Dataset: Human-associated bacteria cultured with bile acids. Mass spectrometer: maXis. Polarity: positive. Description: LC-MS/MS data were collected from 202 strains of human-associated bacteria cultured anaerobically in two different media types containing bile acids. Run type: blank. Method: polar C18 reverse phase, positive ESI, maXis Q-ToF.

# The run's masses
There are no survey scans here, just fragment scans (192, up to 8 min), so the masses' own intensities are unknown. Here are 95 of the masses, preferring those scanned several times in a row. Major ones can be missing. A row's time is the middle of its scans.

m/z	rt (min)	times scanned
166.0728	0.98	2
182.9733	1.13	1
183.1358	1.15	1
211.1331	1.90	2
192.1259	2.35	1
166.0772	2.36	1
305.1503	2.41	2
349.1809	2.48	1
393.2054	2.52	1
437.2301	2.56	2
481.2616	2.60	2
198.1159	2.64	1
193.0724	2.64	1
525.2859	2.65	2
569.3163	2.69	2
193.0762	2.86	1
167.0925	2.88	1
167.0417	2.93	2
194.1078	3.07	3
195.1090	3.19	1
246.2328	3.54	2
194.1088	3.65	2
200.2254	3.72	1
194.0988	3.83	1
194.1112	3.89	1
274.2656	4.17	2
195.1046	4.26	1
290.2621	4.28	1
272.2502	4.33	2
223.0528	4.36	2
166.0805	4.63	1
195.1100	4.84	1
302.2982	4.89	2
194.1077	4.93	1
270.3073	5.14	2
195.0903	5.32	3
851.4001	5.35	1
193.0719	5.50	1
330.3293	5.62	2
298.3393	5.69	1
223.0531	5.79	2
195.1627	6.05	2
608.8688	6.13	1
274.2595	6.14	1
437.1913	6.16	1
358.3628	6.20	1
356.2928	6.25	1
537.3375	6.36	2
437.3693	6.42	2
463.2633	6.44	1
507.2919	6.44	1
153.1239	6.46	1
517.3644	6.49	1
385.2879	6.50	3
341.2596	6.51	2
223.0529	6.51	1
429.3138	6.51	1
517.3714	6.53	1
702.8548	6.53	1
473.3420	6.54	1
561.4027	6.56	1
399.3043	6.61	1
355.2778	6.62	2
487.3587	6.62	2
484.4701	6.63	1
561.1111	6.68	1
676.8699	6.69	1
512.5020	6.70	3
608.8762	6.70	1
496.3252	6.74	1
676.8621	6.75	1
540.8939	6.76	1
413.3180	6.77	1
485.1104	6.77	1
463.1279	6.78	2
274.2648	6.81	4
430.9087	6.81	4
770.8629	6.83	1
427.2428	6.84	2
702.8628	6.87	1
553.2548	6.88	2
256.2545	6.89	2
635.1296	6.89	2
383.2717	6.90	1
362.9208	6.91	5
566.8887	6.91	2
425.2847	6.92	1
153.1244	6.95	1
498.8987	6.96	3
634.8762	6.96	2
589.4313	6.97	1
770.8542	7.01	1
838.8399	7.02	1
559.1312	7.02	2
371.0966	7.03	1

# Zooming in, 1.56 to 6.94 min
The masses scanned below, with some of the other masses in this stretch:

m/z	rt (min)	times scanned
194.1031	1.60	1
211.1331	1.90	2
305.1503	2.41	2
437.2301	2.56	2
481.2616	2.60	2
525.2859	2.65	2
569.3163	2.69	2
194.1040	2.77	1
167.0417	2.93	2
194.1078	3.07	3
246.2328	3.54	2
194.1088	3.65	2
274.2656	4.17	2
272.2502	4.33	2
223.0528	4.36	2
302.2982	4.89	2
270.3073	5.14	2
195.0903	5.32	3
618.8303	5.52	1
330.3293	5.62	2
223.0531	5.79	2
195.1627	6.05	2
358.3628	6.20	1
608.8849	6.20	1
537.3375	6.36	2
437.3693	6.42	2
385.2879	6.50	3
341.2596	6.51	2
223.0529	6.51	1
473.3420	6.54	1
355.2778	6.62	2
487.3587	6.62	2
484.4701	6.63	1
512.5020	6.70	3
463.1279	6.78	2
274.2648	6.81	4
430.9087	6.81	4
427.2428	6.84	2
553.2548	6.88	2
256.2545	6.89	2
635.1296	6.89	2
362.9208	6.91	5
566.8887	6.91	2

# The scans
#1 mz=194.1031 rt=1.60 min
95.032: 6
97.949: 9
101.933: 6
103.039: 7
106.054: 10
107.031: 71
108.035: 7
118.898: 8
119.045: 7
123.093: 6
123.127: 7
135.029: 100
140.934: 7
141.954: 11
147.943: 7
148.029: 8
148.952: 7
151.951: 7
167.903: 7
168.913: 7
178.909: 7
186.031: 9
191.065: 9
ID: Tentative composition C8H12N5O+. This scan alone may not settle the call. Some main peaks are unassigned, so the spectrum may be mixed.

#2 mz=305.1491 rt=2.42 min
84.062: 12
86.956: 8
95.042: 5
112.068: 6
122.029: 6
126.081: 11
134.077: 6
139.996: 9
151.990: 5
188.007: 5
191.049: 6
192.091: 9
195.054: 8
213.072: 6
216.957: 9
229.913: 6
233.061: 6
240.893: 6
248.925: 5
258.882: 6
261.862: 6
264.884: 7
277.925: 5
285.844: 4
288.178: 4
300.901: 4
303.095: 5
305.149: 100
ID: Tentative composition C16H21N2O4+. Possibly formed in the source.

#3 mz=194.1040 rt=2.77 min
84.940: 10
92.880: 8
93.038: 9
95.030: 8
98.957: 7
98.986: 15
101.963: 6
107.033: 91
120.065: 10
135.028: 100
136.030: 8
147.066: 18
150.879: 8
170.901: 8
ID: Unknown.

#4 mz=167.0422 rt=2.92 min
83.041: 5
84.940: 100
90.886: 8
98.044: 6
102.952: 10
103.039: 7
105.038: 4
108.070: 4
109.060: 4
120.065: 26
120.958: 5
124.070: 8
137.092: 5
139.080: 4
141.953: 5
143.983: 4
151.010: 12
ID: Not annotated.

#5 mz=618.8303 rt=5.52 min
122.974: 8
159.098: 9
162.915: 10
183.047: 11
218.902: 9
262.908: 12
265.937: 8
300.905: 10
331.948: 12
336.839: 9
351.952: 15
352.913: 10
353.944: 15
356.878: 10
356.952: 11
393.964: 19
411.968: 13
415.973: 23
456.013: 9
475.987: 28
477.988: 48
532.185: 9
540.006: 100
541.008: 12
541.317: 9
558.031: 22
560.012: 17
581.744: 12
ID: Reads as inorganic or metal-containing ion.

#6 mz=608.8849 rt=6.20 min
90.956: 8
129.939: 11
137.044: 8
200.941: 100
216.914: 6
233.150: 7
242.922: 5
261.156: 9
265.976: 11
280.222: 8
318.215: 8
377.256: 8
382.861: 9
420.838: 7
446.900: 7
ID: Reads as inorganic or metal-containing ion.

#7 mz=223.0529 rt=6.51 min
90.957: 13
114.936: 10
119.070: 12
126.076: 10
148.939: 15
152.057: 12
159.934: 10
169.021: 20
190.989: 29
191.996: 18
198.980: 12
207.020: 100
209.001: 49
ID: Neutral losses: 3 H2O to 169.021.

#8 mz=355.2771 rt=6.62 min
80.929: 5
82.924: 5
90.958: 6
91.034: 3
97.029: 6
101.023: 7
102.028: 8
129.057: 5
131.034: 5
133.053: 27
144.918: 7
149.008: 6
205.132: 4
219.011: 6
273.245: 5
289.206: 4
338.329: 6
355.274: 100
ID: No annotation.

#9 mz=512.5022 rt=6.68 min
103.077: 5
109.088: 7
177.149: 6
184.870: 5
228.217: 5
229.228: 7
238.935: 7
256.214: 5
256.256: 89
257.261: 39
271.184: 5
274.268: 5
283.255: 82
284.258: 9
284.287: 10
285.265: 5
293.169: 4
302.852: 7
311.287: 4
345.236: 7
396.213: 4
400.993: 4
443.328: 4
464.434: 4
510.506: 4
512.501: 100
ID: The ion is C32H66NO3+. This scan alone may not settle the call. Some main peaks are unassigned, so the spectrum may be mixed.

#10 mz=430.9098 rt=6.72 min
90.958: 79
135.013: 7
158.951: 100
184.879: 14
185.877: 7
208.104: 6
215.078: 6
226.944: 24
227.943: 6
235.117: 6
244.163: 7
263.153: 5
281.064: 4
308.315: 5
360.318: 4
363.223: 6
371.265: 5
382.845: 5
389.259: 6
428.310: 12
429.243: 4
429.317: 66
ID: Reads as salt cluster ion.

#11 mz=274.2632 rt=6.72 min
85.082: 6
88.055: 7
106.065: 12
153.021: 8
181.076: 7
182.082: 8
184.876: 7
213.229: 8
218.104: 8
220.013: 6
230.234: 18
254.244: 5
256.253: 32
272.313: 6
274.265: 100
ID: Neutral losses: H2O to 256.253.

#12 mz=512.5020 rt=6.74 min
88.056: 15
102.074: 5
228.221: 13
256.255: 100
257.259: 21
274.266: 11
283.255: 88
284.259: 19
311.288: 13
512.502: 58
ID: Tentative composition C32H66NO3+. This scan alone may not settle the call. Some main peaks are unassigned, so the spectrum may be mixed.

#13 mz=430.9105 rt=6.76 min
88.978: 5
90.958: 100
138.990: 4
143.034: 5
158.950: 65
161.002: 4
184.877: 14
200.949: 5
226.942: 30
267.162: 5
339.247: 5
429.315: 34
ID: Reads as salt cluster ion.

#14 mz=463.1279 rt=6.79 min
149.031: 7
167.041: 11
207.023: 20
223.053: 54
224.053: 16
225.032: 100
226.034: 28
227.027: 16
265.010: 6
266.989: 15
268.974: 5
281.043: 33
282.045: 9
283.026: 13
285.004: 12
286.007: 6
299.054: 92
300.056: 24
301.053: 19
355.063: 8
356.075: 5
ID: Tentative composition C23H22F3N2O3S+. This scan alone may not settle the call.
Assigned peaks:
  167.041: C8H5F2N2+
  301.053: C16H9F2NO3+•
  356.075: C19H15FNO3S+

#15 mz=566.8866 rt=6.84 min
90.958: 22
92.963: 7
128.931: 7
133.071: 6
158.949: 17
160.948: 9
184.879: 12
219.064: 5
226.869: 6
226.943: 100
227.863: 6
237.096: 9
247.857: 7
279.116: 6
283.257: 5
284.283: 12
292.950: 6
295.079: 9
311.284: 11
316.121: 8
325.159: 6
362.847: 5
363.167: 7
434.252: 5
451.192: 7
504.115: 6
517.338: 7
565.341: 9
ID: Reads as salt cluster ion. This scan alone may not settle the call.

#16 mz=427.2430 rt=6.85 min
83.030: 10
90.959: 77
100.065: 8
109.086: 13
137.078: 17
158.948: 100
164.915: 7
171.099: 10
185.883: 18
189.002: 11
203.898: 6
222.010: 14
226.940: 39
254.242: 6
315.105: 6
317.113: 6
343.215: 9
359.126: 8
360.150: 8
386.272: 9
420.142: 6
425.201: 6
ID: Tentative composition C24H36NaO5+. This scan alone may not settle the call. Some main peaks are unassigned, so the spectrum may be mixed.

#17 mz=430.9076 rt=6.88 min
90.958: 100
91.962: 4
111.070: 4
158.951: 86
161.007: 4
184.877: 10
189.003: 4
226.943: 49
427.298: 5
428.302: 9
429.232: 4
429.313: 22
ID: Reads as inorganic or metal-containing ion.

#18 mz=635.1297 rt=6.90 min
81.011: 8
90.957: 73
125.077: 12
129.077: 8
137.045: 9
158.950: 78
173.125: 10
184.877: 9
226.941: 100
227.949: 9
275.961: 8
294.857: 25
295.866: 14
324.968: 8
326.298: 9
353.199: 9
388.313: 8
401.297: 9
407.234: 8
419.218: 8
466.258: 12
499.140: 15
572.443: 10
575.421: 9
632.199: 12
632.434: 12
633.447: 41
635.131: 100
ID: Reads as inorganic or metal-containing ion. This scan alone may not settle the call.

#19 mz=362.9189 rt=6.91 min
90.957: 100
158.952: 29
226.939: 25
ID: Reads as inorganic or metal-containing ion. This scan alone may not settle the call.

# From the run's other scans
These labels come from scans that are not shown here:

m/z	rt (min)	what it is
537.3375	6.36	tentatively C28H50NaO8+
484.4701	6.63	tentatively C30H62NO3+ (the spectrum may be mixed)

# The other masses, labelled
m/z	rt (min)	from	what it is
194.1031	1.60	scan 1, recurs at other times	tentatively C8H12N5O+ (the spectrum may be mixed) (perhaps background, or a peak's tail)
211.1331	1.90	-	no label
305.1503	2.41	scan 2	tentatively C16H21N2O4+
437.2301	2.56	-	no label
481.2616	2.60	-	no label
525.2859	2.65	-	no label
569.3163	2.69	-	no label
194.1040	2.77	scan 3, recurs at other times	no label (perhaps background, or a peak's tail)
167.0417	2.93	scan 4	no label
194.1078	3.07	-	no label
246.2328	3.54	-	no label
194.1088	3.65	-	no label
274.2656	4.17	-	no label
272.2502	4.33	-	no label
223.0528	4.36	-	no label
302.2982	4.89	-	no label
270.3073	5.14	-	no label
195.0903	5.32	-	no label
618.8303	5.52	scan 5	probably an inorganic or metal-containing ion
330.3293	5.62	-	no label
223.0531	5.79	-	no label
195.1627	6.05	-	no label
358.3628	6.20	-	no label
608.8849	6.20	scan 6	probably an inorganic or metal-containing ion
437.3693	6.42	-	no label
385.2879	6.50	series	probably an ethoxylated polymer, one of a series with steps of C2H4O
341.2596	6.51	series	probably an ethoxylated polymer, one of a series with steps of C2H4O
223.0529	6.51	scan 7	no label
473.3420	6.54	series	probably an ethoxylated polymer, one of a series with steps of C2H4O
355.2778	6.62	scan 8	no label
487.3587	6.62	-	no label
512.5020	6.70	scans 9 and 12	probably C32H66NO3+ (the spectrum may be mixed)
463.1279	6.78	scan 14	tentatively C23H22F3N2O3S+
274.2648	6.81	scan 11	no label
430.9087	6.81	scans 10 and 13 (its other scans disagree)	probably a salt cluster ion
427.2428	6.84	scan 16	tentatively C24H36NaO5+ (the spectrum may be mixed)
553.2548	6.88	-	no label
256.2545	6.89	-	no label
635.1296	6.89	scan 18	probably an inorganic or metal-containing ion
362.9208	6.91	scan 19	probably an inorganic or metal-containing ion
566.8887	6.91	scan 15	probably a salt cluster ion